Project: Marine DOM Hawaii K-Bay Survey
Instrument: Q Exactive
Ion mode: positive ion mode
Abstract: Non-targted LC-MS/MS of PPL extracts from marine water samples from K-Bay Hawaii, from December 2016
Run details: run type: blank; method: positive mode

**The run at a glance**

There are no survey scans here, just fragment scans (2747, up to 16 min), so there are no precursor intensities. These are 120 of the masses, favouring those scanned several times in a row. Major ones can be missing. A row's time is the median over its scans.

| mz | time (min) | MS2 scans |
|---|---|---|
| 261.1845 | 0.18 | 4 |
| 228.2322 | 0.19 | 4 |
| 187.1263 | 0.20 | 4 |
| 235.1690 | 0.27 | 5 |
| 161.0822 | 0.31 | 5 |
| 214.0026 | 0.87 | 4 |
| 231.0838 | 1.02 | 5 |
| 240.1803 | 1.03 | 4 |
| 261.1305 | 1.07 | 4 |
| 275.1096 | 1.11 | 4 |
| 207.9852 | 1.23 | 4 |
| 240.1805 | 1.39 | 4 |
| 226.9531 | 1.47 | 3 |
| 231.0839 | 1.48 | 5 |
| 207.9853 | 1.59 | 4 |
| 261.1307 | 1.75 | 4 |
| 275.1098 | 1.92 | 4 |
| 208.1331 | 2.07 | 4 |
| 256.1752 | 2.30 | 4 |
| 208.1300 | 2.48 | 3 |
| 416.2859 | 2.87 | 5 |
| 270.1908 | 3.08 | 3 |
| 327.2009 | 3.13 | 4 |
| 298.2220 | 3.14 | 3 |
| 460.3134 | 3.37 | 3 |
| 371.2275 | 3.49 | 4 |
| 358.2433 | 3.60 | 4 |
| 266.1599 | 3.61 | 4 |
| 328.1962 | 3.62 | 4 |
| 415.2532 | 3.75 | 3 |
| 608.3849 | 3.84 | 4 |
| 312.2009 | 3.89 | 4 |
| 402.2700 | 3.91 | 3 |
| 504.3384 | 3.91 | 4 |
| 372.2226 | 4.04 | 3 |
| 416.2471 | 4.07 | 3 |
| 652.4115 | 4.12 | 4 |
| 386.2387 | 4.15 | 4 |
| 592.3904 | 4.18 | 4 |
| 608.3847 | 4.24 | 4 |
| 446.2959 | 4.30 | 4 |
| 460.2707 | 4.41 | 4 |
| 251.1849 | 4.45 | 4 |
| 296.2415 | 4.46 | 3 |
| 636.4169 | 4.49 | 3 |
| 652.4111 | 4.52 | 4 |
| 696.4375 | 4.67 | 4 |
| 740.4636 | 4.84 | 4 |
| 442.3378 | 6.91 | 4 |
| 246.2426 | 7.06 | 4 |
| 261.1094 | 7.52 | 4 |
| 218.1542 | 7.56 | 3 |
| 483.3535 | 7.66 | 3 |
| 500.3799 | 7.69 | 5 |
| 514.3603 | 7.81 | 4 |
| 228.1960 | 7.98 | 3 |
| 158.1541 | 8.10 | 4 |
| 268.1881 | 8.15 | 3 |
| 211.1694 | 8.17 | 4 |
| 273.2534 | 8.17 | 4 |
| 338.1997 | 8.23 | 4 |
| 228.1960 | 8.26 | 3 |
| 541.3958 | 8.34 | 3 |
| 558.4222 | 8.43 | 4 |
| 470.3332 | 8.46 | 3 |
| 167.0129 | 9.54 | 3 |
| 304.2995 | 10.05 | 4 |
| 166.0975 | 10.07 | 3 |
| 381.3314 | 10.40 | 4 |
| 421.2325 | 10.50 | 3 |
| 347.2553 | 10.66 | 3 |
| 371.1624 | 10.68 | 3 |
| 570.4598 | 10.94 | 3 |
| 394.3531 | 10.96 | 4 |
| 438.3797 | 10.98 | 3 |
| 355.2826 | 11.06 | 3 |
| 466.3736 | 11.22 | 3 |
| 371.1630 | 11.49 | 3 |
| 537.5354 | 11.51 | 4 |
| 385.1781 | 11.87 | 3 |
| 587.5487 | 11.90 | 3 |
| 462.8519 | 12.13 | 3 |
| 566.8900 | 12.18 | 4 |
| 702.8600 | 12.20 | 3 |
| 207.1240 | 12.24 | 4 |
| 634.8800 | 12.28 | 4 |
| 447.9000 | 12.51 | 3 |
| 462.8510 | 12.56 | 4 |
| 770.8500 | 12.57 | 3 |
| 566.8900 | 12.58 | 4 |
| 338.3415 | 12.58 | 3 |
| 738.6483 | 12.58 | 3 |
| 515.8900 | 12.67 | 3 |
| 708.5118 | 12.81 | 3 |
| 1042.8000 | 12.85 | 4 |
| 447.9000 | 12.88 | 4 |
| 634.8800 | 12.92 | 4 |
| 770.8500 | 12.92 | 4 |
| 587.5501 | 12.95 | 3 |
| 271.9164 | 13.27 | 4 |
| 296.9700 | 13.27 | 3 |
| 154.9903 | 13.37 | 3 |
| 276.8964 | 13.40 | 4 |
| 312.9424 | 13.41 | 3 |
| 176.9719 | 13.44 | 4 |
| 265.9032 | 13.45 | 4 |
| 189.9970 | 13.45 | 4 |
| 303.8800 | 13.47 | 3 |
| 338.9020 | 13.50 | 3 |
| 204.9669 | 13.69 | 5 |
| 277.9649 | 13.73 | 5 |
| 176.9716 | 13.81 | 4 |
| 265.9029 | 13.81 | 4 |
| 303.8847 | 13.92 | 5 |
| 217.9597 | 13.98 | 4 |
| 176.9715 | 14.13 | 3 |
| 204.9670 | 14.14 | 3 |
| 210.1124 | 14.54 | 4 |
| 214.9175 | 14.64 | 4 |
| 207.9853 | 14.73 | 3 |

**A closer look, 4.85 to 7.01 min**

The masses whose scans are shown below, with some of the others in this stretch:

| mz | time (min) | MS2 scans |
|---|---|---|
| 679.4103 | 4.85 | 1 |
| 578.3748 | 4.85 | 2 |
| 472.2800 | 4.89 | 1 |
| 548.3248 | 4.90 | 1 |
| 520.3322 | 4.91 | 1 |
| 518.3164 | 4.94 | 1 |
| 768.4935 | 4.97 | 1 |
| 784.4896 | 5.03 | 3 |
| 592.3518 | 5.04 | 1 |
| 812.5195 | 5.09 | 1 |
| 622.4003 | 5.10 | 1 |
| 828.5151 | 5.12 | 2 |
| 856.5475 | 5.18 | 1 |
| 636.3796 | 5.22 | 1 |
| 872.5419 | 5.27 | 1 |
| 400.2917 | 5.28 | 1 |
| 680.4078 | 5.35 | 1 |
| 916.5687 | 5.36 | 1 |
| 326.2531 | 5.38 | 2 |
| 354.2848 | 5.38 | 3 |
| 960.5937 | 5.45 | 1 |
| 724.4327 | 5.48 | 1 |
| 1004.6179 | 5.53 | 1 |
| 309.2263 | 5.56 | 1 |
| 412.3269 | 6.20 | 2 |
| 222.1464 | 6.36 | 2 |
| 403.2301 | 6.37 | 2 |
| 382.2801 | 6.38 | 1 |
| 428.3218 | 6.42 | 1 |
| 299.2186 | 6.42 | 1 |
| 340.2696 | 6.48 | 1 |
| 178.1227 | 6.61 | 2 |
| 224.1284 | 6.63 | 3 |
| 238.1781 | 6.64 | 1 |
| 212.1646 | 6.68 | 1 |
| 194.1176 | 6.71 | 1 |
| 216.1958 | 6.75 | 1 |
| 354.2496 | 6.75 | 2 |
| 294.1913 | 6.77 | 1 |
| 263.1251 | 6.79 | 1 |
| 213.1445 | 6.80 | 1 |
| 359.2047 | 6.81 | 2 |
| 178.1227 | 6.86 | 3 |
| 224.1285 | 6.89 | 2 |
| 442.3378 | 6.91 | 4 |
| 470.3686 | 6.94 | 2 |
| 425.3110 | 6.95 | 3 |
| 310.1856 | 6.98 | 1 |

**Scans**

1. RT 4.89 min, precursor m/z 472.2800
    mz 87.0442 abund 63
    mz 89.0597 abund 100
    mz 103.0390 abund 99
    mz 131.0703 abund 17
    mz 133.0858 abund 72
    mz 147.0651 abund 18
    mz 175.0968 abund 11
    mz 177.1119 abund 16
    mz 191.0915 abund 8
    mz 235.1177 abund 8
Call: Fragments with one fitting formula: 133.0858 C6H13O3+, 131.0703 C6H11O3+, 103.0390 C4H7O3+, 89.0597 C4H9O2+, 87.0442 C4H7O2+. Commonly read as 133.0858 (polyethylene glycol unit), 89.0597 (polyethylene glycol unit), though other structures fit. No formula scored well. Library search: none.

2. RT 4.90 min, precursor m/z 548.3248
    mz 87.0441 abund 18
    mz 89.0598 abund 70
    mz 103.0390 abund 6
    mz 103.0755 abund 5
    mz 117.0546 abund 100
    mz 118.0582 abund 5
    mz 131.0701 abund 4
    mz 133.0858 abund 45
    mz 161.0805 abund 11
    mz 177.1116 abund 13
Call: Likely COC(=O)COCCOCCOCCOCCOCCOCCOCCOCCOCCOCCO (C23H46O13, [M+NH4]+). (p = 0.73). Class: Carboxylic acids and derivatives.
Peaks: 87.0441 = C4H7O2+ | 89.0598 = C4H9O2+ (piece *CCOCCO) | 103.0390 = C4H7O3+ | 103.0755 = C5H11O2+ | 117.0546 = C5H9O3+ | 133.0858 = C6H13O3+ (piece *CCOCCOCCO) | 161.0805 = C7H13O4+ | 177.1116 = C8H17O4+ (piece *CCOCCOCCOCCO)
Structure candidates for C23H46O13 [M+NH4]+, most likely first: COC(=O)COCCOCCOCCOCCOCCOCCOCCOCCOCCOCCO: 73% | O=C(O)CCOCCOCCOCCOCCOCCOCCOCCOCCOCCOCCO: 4% | other: 23%

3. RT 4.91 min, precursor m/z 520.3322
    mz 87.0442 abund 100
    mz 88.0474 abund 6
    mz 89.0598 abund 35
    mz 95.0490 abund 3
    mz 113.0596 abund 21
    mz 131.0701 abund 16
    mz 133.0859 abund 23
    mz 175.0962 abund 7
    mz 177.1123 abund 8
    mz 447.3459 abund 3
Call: Likely undecaethylene glycol, OCCOCCOCCOCCOCCOCCOCCOCCOCCOCCOCCO (C22H46O12, [M+NH4]+). (p = 0.71). Class: Organooxygen compounds.
Peaks: 87.0442 = C4H7O2+ | 89.0598 = C4H9O2+ (piece *CCOCCO) | 113.0596 = C6H9O2+ | 131.0701 = C6H11O3+ | 133.0859 = C6H13O3+ (piece *CCOCCOCCO) | 175.0962 = C8H15O4+ | 177.1123 = C8H17O4+ (piece *CCOCCOCCOCCO)
Structure candidates for C22H46O12 [M+NH4]+, most likely first: undecaethylene glycol, OCCOCCOCCOCCOCCOCCOCCOCCOCCOCCOCCO: 71% | other: 29%

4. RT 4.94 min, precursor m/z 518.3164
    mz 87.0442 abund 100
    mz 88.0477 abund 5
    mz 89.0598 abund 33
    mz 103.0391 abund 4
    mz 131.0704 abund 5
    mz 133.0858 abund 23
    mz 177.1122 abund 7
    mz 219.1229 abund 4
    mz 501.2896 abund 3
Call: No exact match. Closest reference: undecaethylene glycol, OCCOCCOCCOCCOCCOCCOCCOCCOCCOCCOCCO ([M+NH4]+ 520.3328), shifted by -2.0157 (-H2). So [M+NH4]+ of C22H44O12. Suggests two fewer hydrogens (one more ring or double bond). Treat the relationship as a lead only.
Peaks: 87.0442 = C4H7O2+ | 89.0598 = C4H9O2+ | 131.0704 = C6H11O3+ | 133.0858 = C6H13O3+ | 177.1122 = C8H17O4+ | 219.1229 = C10H19O5+ | 501.2896 = C22H45O12+ (NH3 lost)

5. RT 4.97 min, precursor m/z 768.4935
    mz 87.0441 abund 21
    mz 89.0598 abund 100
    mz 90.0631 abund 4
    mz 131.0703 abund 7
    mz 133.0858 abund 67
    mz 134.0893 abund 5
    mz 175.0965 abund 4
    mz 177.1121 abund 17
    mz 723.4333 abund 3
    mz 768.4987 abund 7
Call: C34H74NO17+; most likely C34H70O17 as [M+NH4]+. No structure assigned. (p = 0.90). Class: Organooxygen compounds.
Peaks: 87.0441 = C4H7O2+ | 89.0598 = C4H9O2+ | 131.0703 = C6H11O3+ | 133.0858 = C6H13O3+ | 175.0965 = C8H15O4+ | 177.1121 = C8H17O4+ | 768.4987 = C34H74NO17+ precursor
Structure candidates for C34H70O17 [M+NH4]+, most likely first: CCC(CO)(COCCOCCOCCOCCOCCOCCOCCO)COCCOCCOCCOCCOCCOCCOCCO (in silico): 7% | CCC(COCCOCCOCCOCCO)(COCCOCCOCCOCCOCCO)COCCOCCOCCOCCOCCO (in silico): 4% | other: 89%

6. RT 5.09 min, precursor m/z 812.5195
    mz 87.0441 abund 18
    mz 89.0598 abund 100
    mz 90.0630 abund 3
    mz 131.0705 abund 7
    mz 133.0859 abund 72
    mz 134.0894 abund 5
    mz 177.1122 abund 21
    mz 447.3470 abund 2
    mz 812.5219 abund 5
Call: C36H78NO18+; most likely C36H74O18 as [M+NH4]+. No structure assigned. (p = 0.89). Class: Organooxygen compounds.
Peaks: 87.0441 = C4H7O2+ | 89.0598 = C4H9O2+ | 131.0705 = C6H11O3+ | 133.0859 = C6H13O3+ | 177.1122 = C8H17O4+ | 812.5219 = C36H78NO18+ precursor

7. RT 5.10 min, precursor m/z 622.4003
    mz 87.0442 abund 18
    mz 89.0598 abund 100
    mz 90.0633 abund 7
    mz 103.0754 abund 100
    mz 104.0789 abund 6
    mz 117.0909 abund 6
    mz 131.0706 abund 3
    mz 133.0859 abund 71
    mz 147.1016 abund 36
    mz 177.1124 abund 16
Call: Tentatively COCCOCCOCCOCCOCCOCCOCCOCCOCCOCCOCCOCCOCCO (C27H56O14, [M+NH4]+). (p = 0.65). Class: Organooxygen compounds.
Peaks: 87.0442 = C4H7O2+ | 89.0598 = C4H9O2+ | 103.0754 = C5H11O2+ | 117.0909 = C6H13O2+ | 133.0859 = C6H13O3+ | 147.1016 = C7H15O3+ | 177.1124 = C8H17O4+
Structure candidates for C27H56O14 [M+NH4]+, most likely first: COCCOCCOCCOCCOCCOCCOCCOCCOCCOCCOCCOCCOCCO: 65% | other: 35%

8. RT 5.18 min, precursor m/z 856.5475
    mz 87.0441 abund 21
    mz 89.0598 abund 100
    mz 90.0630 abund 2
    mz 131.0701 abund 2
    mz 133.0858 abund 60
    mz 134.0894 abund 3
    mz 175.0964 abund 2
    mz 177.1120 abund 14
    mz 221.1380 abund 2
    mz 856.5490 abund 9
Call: Best ion formula, uncertain: C38H82NO19+. (p = 0.66). Class: Organooxygen compounds.
Peaks: 87.0441 = C4H7O2+ | 89.0598 = C4H9O2+ | 133.0858 = C6H13O3+ | 177.1120 = C8H17O4+ | 856.5490 = C38H82NO19+ precursor
Structure candidates for C38H78O19 [M+NH4]+, most likely first: CCC(CO)(COCCOCCOCCOCCOCCOCCOCCOCCO)COCCOCCOCCOCCOCCOCCOCCOCCO (in silico): 8% | OCCOCCOCCOCCOCCOCCOCCOCCOCCCCOCCOCCOCCOCCOCCOCCOCCOCCOCCO: 4% | other: 88%

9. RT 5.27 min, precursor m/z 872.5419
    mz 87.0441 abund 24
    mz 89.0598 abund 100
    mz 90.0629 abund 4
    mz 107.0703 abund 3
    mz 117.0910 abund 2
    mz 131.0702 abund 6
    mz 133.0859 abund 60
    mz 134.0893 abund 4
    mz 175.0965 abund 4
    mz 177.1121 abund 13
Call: Likely OCCOCCOCCOCCOCCOCCOCCOCCOCCOCCOCCOCCOCCOCCOCCOCCOCCOCCOCCO (C38H78O20, [M+NH4]+). (p = 0.73). Class: Organooxygen compounds.
Peaks: 87.0441 = C4H7O2+ | 89.0598 = C4H9O2+ (piece *CCOCCO) | 131.0702 = C6H11O3+ | 133.0859 = C6H13O3+ (piece *CCOCCOCCO) | 177.1121 = C8H17O4+ (piece *CCOCCOCCOCCO)
Structure candidates for C38H78O20 [M+NH4]+, most likely first: OCCOCCOCCOCCOCCOCCOCCOCCOCCOCCOCCOCCOCCOCCOCCOCCOCCOCCOCCO: 73% | other: 27%

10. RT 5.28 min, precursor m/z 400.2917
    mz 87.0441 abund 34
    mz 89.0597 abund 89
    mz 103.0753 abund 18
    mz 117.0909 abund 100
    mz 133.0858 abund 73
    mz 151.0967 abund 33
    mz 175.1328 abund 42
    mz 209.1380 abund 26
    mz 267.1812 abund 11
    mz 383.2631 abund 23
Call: C18H42NO8+; most likely C18H38O8 as [M+NH4]+. No structure assigned. (p = 0.93). Class: Organooxygen compounds.
Peaks: 87.0441 = C4H7O2+ | 89.0597 = C4H9O2+ | 103.0753 = C5H11O2+ | 117.0909 = C6H13O2+ | 133.0858 = C6H13O3+ | 151.0967 = C6H15O4+ | 175.1328 = C9H19O3+ | 209.1380 = C9H21O5+ | 267.1812 = C12H27O6+ | 383.2631 = C18H39O8+ (NH3 lost)
Structure candidates for C18H38O8 [M+NH4]+, most likely first: CC(CO)OCC(C)OCC(C)OCC(C)OCCOCCOCCO (in silico): 6% | OCCCOCCCOCCCOCCCOCCOCCOCCO (in silico): 4% | other: 90%

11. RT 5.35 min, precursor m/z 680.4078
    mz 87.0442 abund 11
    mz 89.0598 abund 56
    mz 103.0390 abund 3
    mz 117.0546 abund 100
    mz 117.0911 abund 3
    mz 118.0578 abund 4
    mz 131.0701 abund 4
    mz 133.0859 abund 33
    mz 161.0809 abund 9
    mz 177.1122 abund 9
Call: Tentatively COC(=O)COCCOCCOCCOCCOCCOCCOCCOCCOCCOCCOCCOCCOCCO (C29H58O16, [M+NH4]+). (p = 0.69). Class: Carboxylic acids and derivatives.
Peaks: 87.0442 = C4H7O2+ | 89.0598 = C4H9O2+ | 117.0546 = C5H9O3+ | 133.0859 = C6H13O3+ | 161.0809 = C7H13O4+ | 177.1122 = C8H17O4+
Structure candidates for C29H58O16 [M+NH4]+, most likely first: COC(=O)COCCOCCOCCOCCOCCOCCOCCOCCOCCOCCOCCOCCOCCO: 69% | O=C(O)CCOCCOCCOCCOCCOCCOCCOCCOCCOCCOCCOCCOCCOCCO: 3% | other: 28%

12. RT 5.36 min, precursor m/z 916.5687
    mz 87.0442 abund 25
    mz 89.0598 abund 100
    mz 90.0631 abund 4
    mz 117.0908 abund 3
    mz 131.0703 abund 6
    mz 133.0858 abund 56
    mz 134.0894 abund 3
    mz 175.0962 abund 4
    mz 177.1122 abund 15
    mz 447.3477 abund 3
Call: Likely OCCOCCOCCOCCOCCOCCOCCOCCOCCOCCOCCOCCOCCOCCOCCOCCOCCOCCOCCOCCO (C40H82O21, [M+NH4]+). (p = 0.77). Class: Organooxygen compounds.
Peaks: 87.0442 = C4H7O2+ | 89.0598 = C4H9O2+ (piece *CCOCCO) | 131.0703 = C6H11O3+ | 133.0858 = C6H13O3+ (piece *CCOCCOCCO) | 177.1122 = C8H17O4+ (piece *CCOCCOCCOCCO)
Structure candidates for C40H82O21 [M+NH4]+, most likely first: OCCOCCOCCOCCOCCOCCOCCOCCOCCOCCOCCOCCOCCOCCOCCOCCOCCOCCOCCOCCO: 77% | other: 23%

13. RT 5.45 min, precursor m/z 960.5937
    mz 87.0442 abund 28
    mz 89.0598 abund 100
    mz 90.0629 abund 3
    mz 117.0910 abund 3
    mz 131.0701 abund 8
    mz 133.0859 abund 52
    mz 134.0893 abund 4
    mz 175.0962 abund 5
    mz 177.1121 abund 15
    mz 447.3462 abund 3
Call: Likely OCCOCCOCCOCCOCCOCCOCCOCCOCCOCCOCCOCCOCCOCCOCCOCCOCCOCCOCCOCCOCCO (C42H86O22, [M+NH4]+). (p = 0.77). Class: Organooxygen compounds.
Peaks: 87.0442 = C4H7O2+ | 89.0598 = C4H9O2+ (piece *CCOCCO) | 131.0701 = C6H11O3+ | 133.0859 = C6H13O3+ (piece *CCOCCOCCO) | 175.0962 = C8H15O4+ | 177.1121 = C8H17O4+ (piece *CCOCCOCCOCCO)
Structure candidates for C42H86O22 [M+NH4]+, most likely first: OCCOCCOCCOCCOCCOCCOCCOCCOCCOCCOCCOCCOCCOCCOCCOCCOCCOCCOCCOCCOCCO: 77% | other: 23%

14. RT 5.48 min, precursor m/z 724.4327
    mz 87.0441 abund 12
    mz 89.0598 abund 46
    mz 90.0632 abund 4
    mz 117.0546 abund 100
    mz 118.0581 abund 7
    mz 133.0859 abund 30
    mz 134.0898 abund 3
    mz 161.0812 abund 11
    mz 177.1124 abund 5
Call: C31H66NO17+; most likely C31H62O17 as [M+NH4]+. No structure assigned. (p = 0.96). Class: Carboxylic acids and derivatives.
Peaks: 87.0441 = C4H7O2+ | 89.0598 = C4H9O2+ | 117.0546 = C5H9O3+ | 133.0859 = C6H13O3+ | 161.0812 = C7H13O4+ | 177.1124 = C8H17O4+
Structure candidates for C31H62O17 [M+NH4]+, most likely first: COC(=O)COCCOCCOCCOCCOCCOCCOCCOCCOCCOCCOCCOCCOCCOCCO: 44% | O=C(O)CCOCCOCCOCCOCCOCCOCCOCCOCCOCCOCCOCCOCCOCCOCCO: 9% | other: 47%

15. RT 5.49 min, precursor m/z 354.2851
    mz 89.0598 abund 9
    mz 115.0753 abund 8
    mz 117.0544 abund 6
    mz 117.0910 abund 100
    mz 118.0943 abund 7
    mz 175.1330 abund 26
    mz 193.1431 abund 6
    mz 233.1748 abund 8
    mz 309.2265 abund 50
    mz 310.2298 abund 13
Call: C17H40NO6+; most likely C17H36O6 as [M+NH4]+. No structure assigned. (p = 0.96). Class: Organooxygen compounds.
Peaks: 89.0598 = C4H9O2+ | 115.0753 = C6H11O2+ | 117.0544 = C5H9O3+ | 117.0910 = C6H13O2+ | 175.1330 = C9H19O3+ | 193.1431 = C9H21O4+ | 309.2265 = C15H33O6+ (C2H7N lost)
Structure candidates for C17H36O6 [M+NH4]+, most likely first: CCOCC(C)OCC(C)OCC(C)OCC(C)OCC(C)O: 43% | CCOC(C)COC(C)COC(C)COC(C)COC(C)CO: 11% | CCOCCCOCCCOCCCOCCCOCCCO (in silico): 3% | other: 43%

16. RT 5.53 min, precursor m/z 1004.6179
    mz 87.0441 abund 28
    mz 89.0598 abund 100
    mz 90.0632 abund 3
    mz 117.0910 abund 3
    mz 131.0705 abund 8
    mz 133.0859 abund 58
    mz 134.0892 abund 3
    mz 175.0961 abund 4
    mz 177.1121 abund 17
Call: Likely OCCOCCOCCOCCOCCOCCOCCOCCOCCOCCOCCOCCOCCOCCOCCOCCOCCOCCOCCOCCOCCOCCO (C44H90O23, [M+NH4]+). (p = 0.75). Class: Organooxygen compounds.
Peaks: 87.0441 = C4H7O2+ | 89.0598 = C4H9O2+ (piece *CCOCCO) | 131.0705 = C6H11O3+ | 133.0859 = C6H13O3+ (piece *CCOCCOCCO) | 175.0961 = C8H15O4+ | 177.1121 = C8H17O4+ (piece *CCOCCOCCOCCO)
Structure candidates for C44H90O23 [M+NH4]+, most likely first: OCCOCCOCCOCCOCCOCCOCCOCCOCCOCCOCCOCCOCCOCCOCCOCCOCCOCCOCCOCCOCCOCCO: 75% | other: 25%

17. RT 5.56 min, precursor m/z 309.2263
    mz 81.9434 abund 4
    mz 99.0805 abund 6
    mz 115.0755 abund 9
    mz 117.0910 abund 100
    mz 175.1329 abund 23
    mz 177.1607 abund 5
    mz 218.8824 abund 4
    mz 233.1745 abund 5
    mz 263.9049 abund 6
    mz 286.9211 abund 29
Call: C15H33O6+; most likely C15H32O6 as [M+H]+. No structure assigned. (p = 0.96). Class: Organooxygen compounds.
Peaks: 99.0805 = C6H11O+ | 115.0755 = C6H11O2+ | 117.0910 = C6H13O2+ | 175.1329 = C9H19O3+ | 233.1745 = C12H25O4+ (C3H8O2 lost)
Structure candidates for C15H32O6 [M+H]+, most likely first: PPG (5), CC(O)COC(C)COC(C)COC(C)COC(C)CO: 19% | OCCCOCCCOCCCOCCCOCCCO: 10% | CC(O)COCC(C)OC(C)COCC(C)OC(C)CO: 8% | CC(O)COC(C)COCC(C)OCC(C)OCC(C)O: 5% | CC(O)COCC(C)OCC(C)OCC(C)OCC(C)O (in silico): 3% | other: 55%

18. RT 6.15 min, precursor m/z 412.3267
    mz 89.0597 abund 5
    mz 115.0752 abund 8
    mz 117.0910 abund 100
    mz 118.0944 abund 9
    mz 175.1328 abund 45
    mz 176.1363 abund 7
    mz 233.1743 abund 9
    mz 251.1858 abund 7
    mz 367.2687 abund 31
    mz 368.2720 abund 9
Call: Best ion formula, uncertain: C20H46NO7+. (p = 0.59).
Peaks: 89.0597 = C4H9O2+ | 115.0752 = C6H11O2+ | 117.0910 = C6H13O2+ | 175.1328 = C9H19O3+ | 251.1858 = C12H27O5+ | 367.2687 = C18H39O7+ (C2H7N lost)
Structure candidates for C20H42O7 [M+NH4]+, most likely first: CCOCC(C)OCC(C)OCC(C)OCC(C)OCC(C)OCC(C)O: 32% | CCOC(C)COC(C)COC(C)COC(C)COC(C)COC(C)CO: 15% | other: 53%

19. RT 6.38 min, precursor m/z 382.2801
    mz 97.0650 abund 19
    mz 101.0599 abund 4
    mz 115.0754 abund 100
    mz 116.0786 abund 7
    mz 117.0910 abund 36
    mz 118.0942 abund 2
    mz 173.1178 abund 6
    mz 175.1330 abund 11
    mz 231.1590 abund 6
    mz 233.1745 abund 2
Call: C18H40NO7+; most likely C18H36O7 as [M+NH4]+. No structure assigned. (p = 0.99). Class: Organooxygen compounds.
Peaks: 97.0650 = C6H9O+ | 115.0754 = C6H11O2+ | 117.0910 = C6H13O2+ | 173.1178 = C9H17O3+ | 175.1330 = C9H19O3+
Structure candidates for C18H36O7 [M+NH4]+, most likely first: CC(O)COC(C)COC(C)COC(C)COC(C)COCC1CO1 (in silico): 7% | CC(O)COC(C)COCC(C)OCC(C)OCC1COC(C)(C)O1: 4% | CC(=O)COCC(C)OCC(C)OCC(C)OCC(C)OCC(C)O (in silico): 3% | other: 86%

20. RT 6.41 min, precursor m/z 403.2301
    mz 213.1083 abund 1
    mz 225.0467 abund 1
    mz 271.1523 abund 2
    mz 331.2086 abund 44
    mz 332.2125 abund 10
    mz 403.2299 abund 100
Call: Best ion formula, uncertain: C18H36NaO8+. (p = 0.89).
Peaks: 331.2086 = C15H32NaO6+ (C3H4O2 lost) | 403.2299 = C18H36NaO8+ precursor

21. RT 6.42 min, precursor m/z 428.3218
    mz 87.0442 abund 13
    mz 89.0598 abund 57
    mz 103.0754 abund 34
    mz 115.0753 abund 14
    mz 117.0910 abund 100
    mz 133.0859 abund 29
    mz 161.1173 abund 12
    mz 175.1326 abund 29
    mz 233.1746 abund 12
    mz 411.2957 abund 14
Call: C20H46NO8+; most likely C20H42O8 as [M+NH4]+. No structure assigned. (p = 0.97).
Peaks: 87.0442 = C4H7O2+ | 89.0598 = C4H9O2+ | 103.0754 = C5H11O2+ | 115.0753 = C6H11O2+ | 117.0910 = C6H13O2+ | 133.0859 = C6H13O3+ | 161.1173 = C8H17O3+ | 175.1326 = C9H19O3+ | 233.1746 = C12H25O4+ | 411.2957 = C20H43O8+ (NH3 lost)

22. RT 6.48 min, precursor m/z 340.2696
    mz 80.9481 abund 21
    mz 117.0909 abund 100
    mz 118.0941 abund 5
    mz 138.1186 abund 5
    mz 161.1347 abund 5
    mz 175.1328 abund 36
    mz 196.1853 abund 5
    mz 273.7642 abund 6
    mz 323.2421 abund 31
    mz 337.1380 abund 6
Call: C16H38NO6+; most likely C16H34O6 as [M+NH4]+. No structure assigned. (p = 0.95). Class: Organooxygen compounds.
Peaks: 117.0909 = C6H13O2+ | 175.1328 = C9H19O3+ | 323.2421 = C16H35O6+ (NH3 lost)
Structure candidates for C16H34O6 [M+NH4]+, most likely first: COCC(C)OCC(C)OCC(C)OCC(C)OCC(C)O: 17% | COCCCOCCCOCCCOCCCOCCCO (in silico): 14% | COC(C)COC(C)COC(C)COC(C)COC(C)CO: 12% | other: 57%

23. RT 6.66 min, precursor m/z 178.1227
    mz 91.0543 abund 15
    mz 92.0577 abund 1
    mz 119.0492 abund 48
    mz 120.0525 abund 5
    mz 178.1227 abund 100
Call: The ion is C11H16NO+. (p = 1.00).
Peaks: 91.0543 = C7H7+ (C4H9NO lost) | 119.0492 = C8H7O+ (C3H9N lost) | 178.1227 = C11H16NO+ precursor

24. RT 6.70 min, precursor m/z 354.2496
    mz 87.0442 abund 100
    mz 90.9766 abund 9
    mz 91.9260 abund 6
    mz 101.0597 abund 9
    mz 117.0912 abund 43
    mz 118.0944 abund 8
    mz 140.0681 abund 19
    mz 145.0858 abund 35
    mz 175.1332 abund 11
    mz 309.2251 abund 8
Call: C16H36NO7+; most likely C16H32O7 as [M+NH4]+. No structure assigned. (p = 0.95).
Peaks: 87.0442 = C4H7O2+ | 101.0597 = C5H9O2+ | 117.0912 = C6H13O2+ | 145.0858 = C7H13O3+ | 175.1332 = C9H19O3+
Structure candidates for C16H32O7 [M+NH4]+, most likely first: CC(O)COC(C)COC(C)COC(C)COC(C)COC=O (in silico): 8% | O=COCCCOCCCOCCCOCCCOCCCO (in silico): 6% | other: 86%

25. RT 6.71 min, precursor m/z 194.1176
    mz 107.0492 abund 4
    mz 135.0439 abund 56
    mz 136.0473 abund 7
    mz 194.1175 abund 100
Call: The ion is C11H16NO2+. (p = 0.99).
Peaks: 107.0492 = C7H7O+ (C4H9NO lost) | 135.0439 = C8H7O2+ (C3H9N lost) | 194.1175 = C11H16NO2+ precursor

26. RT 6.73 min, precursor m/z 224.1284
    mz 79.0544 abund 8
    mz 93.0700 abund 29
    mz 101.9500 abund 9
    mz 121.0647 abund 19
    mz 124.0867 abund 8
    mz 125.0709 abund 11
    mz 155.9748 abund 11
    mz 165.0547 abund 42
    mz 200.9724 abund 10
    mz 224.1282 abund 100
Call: The ion is C12H18NO3+. (p = 0.99).
Peaks: 79.0544 = C6H7+ | 93.0700 = C7H9+ | 121.0647 = C8H9O+ | 165.0547 = C9H9O3+ (C3H9N lost) | 224.1282 = C12H18NO3+ precursor

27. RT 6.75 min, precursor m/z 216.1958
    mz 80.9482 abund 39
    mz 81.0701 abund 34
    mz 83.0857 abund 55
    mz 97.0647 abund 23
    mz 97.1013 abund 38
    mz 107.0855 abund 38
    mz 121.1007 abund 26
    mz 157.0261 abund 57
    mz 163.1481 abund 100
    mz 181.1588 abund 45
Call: The ion is C12H26NO2+. (p = 1.00).
Peaks: 81.0701 = C6H9+ | 83.0857 = C6H11+ | 97.0647 = C6H9O+ | 97.1013 = C7H13+ | 107.0855 = C8H11+ | 121.1007 = C9H13+ | 163.1481 = C12H19+ (2 H2O + NH3 lost) | 181.1588 = C12H21O+ (H2O + NH3 lost)
Structure candidates for C12H25NO2 [M+H]+, most likely first: 12-hydroxydodecanamide, NC(=O)CCCCCCCCCCCO: 14% | 3-hydroxydodecanamide, CCCCCCCCCC(O)CC(N)=O: 7% | other: 79%

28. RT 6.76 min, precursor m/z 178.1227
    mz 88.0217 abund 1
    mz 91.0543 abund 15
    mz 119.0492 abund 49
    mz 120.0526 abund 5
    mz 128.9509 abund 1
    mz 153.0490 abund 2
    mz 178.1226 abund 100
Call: The ion is C11H16NO+. (p = 1.00).
Peaks: 91.0543 = C7H7+ (C4H9NO lost) | 119.0492 = C8H7O+ (C3H9N lost) | 178.1226 = C11H16NO+ precursor

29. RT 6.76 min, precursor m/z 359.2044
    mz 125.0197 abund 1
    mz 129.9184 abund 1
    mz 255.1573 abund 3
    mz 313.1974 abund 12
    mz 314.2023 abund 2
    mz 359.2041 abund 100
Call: Elutes with scan 24, and together they fit one molecule, C16H32O7, as [M+NH4]+ there and [M+Na]+ here. So this ion is probably C16H32NaO7+.
Peaks: 255.1573 = C12H24NaO4+ | 313.1974 = C15H30NaO5+ (CH2O2 lost) | 359.2041 = C16H32NaO7+ precursor

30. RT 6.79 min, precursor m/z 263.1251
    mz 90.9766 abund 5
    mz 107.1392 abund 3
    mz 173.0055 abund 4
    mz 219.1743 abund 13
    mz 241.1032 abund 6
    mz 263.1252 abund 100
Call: The ion is C13H20NaO4+. This ion alone may not settle the call.

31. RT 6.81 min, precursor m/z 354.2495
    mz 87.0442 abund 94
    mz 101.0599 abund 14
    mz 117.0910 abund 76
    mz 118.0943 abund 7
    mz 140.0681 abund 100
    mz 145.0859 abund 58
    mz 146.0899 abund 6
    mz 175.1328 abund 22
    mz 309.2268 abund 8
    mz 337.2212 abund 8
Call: C16H36NO7+; most likely C16H32O7 as [M+NH4]+. No structure assigned. (p = 0.93).
Peaks: 87.0442 = C4H7O2+ | 101.0599 = C5H9O2+ | 117.0910 = C6H13O2+ | 145.0859 = C7H13O3+ | 175.1328 = C9H19O3+ | 309.2268 = C15H33O6+ (CH3NO lost) | 337.2212 = C16H33O7+ (NH3 lost)
Structure candidates for C16H32O7 [M+NH4]+, most likely first: CC(O)COC(C)COC(C)COC(C)COC(C)COC=O (in silico): 8% | O=COCCCOCCCOCCCOCCCOCCCO (in silico): 6% | other: 86%

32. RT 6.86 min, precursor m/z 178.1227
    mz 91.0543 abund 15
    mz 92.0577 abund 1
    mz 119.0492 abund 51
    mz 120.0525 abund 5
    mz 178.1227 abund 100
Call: The ion is C11H16NO+. (p = 1.00).
Peaks: 91.0543 = C7H7+ (C4H9NO lost) | 119.0492 = C8H7O+ (C3H9N lost) | 178.1227 = C11H16NO+ precursor

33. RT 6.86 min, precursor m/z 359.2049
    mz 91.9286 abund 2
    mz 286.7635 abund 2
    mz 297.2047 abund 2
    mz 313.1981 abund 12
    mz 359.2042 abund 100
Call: Appears at about the same time as scan 24, and together they fit one molecule, C16H32O7, as [M+NH4]+ there and [M+Na]+ here. The ion is then C16H32NaO7+.
Peaks: 297.2047 = C15H30NaO4+ (CH2O3 lost) | 313.1981 = C15H30NaO5+ (CH2O2 lost) | 359.2042 = C16H32NaO7+ precursor

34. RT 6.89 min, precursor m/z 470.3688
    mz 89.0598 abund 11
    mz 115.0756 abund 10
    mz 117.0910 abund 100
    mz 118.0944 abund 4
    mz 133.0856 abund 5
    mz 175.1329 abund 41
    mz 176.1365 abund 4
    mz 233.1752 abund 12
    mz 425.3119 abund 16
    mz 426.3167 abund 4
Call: Mass differences fit C2H7N to 425.3119. Fragments with one fitting formula: 117.0910 C6H13O2+, 115.0756 C6H11O2+, 89.0598 C4H9O2+. No formula scored well. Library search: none.

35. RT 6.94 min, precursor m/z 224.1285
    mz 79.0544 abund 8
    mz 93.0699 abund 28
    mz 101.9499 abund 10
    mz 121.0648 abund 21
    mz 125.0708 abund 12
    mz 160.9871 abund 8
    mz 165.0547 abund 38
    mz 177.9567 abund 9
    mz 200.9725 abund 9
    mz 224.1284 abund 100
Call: The ion is C12H18NO3+. (p = 0.99).
Peaks: 79.0544 = C6H7+ | 93.0699 = C7H9+ | 121.0648 = C8H9O+ | 165.0547 = C9H9O3+ (C3H9N lost) | 224.1284 = C12H18NO3+ precursor

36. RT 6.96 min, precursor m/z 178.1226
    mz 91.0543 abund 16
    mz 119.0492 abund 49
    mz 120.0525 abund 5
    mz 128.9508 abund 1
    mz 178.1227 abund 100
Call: The ion is C11H16NO+. (p = 1.00).
Peaks: 91.0543 = C7H7+ (C4H9NO lost) | 119.0492 = C8H7O+ (C3H9N lost) | 178.1227 = C11H16NO+ precursor

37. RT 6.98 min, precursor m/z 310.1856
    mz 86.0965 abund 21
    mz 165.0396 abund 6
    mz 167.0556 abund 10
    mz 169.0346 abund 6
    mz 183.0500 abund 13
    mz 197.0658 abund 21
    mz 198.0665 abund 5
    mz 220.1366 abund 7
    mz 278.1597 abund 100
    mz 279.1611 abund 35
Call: Mass differences fit CH4O to 278.1597. Fragments with one fitting formula: 86.0965 C5H12N+. Commonly read as 86.0965 (leucine or isoleucine immonium), though other structures fit. No formula scored well. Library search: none.

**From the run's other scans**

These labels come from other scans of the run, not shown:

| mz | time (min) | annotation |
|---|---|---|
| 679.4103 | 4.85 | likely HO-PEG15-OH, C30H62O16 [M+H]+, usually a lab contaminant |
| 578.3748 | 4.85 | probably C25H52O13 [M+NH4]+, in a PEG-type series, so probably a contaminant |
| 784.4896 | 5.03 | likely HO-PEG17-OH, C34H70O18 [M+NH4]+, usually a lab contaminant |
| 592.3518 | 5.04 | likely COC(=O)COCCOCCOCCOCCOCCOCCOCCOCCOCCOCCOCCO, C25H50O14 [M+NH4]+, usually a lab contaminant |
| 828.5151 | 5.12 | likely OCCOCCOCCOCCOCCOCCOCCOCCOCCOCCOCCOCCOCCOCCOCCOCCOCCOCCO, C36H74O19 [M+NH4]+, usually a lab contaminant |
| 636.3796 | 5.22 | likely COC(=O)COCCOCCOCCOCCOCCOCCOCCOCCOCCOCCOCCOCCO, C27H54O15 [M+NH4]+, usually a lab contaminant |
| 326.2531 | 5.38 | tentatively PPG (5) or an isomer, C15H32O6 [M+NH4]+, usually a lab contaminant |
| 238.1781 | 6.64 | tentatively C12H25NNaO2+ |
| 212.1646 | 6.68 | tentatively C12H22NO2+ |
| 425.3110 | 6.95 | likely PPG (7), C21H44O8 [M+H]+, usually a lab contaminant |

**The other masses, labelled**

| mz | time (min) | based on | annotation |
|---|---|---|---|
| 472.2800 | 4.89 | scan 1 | unknown |
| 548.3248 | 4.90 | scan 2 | likely COC(=O)COCCOCCOCCOCCOCCOCCOCCOCCOCCOCCO, C23H46O13 [M+NH4]+, usually a lab contaminant |
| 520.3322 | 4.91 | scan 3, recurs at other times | likely undecaethylene glycol, C22H46O12 [M+NH4]+, usually a lab contaminant (perhaps background, or a peak's tail) |
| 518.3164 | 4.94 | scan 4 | probably C22H44O12 [M+NH4]+, in a PEG-type series, so probably a contaminant |
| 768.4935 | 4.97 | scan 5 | probably C34H70O17 [M+NH4]+, in a PEG-type series, so probably a contaminant |
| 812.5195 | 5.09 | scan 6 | probably C36H74O18 [M+NH4]+, in a PEG-type series, so probably a contaminant |
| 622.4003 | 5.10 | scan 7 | tentatively COCCOCCOCCOCCOCCOCCOCCOCCOCCOCCOCCOCCOCCO, C27H56O14 [M+NH4]+, usually a lab contaminant |
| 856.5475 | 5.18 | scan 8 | tentatively C38H82NO19+, in a PEG-type series, so probably a contaminant |
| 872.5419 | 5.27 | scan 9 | likely OCCOCCOCCOCCOCCOCCOCCOCCOCCOCCOCCOCCOCCOCCOCCOCCOCCOCCOCCO, C38H78O20 [M+NH4]+, usually a lab contaminant |
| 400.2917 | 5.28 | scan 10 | probably C18H38O8 [M+NH4]+ |
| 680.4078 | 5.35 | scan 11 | tentatively COC(=O)COCCOCCOCCOCCOCCOCCOCCOCCOCCOCCOCCOCCOCCO, C29H58O16 [M+NH4]+, usually a lab contaminant |
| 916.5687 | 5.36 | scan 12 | likely OCCOCCOCCOCCOCCOCCOCCOCCOCCOCCOCCOCCOCCOCCOCCOCCOCCOCCOCCOCCO, C40H82O21 [M+NH4]+, usually a lab contaminant |
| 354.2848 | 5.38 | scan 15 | probably C17H36O6 [M+NH4]+ |
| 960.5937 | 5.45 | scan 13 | likely OCCOCCOCCOCCOCCOCCOCCOCCOCCOCCOCCOCCOCCOCCOCCOCCOCCOCCOCCOCCOCCO, C42H86O22 [M+NH4]+, usually a lab contaminant |
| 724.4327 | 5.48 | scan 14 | probably C31H62O17 [M+NH4]+, in a PEG-type series, so probably a contaminant |
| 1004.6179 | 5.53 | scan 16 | likely OCCOCCOCCOCCOCCOCCOCCOCCOCCOCCOCCOCCOCCOCCOCCOCCOCCOCCOCCOCCOCCOCCO, C44H90O23 [M+NH4]+, usually a lab contaminant |
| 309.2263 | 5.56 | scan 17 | probably C15H32O6 [M+H]+ |
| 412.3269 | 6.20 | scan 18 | tentatively C20H46NO7+ |
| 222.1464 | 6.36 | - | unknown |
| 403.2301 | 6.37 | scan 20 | tentatively C18H36NaO8+ |
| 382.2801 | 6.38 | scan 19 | probably C18H36O7 [M+NH4]+ |
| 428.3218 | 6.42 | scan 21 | probably C20H42O8 [M+NH4]+ |
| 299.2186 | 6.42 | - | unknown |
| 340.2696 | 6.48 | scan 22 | probably C16H34O6 [M+NH4]+ |
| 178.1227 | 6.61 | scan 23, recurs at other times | C11H16NO+ (perhaps background, or a peak's tail) |
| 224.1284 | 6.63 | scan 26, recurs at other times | C12H18NO3+ (perhaps background, or a peak's tail) |
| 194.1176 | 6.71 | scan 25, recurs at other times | C11H16NO2+ (perhaps background, or a peak's tail) |
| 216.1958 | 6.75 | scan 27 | C12H26NO2+ |
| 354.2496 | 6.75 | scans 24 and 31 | probably C16H32O7 [M+NH4]+ |
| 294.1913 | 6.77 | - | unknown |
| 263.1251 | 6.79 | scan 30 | probably C13H20NaO4+ |
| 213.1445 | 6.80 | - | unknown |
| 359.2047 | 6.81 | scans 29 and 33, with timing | probably [M+Na]+ of the molecule that gives 354.2496 (C16H32O7) |
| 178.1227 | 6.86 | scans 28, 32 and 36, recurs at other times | C11H16NO+ (perhaps background, or a peak's tail) |
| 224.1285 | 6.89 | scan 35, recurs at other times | C12H18NO3+ (perhaps background, or a peak's tail) |
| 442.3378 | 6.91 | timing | probably [M+NH4]+ of the molecule that gives 425.3110 (likely PPG (7)), usually a lab contaminant |
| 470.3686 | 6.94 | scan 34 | unknown |
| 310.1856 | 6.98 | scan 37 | unknown |

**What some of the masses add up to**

- At 6.75 min, 2 masses probably come from one molecule, C16H32O7: 354.2496 [M+NH4]+ and 359.2047 [M+Na]+.
- At 6.95 min, 2 masses probably come from one molecule, likely PPG (7) (C21H44O8), usually a lab contaminant: 425.3110 [M+H]+ and 442.3378 [M+NH4]+.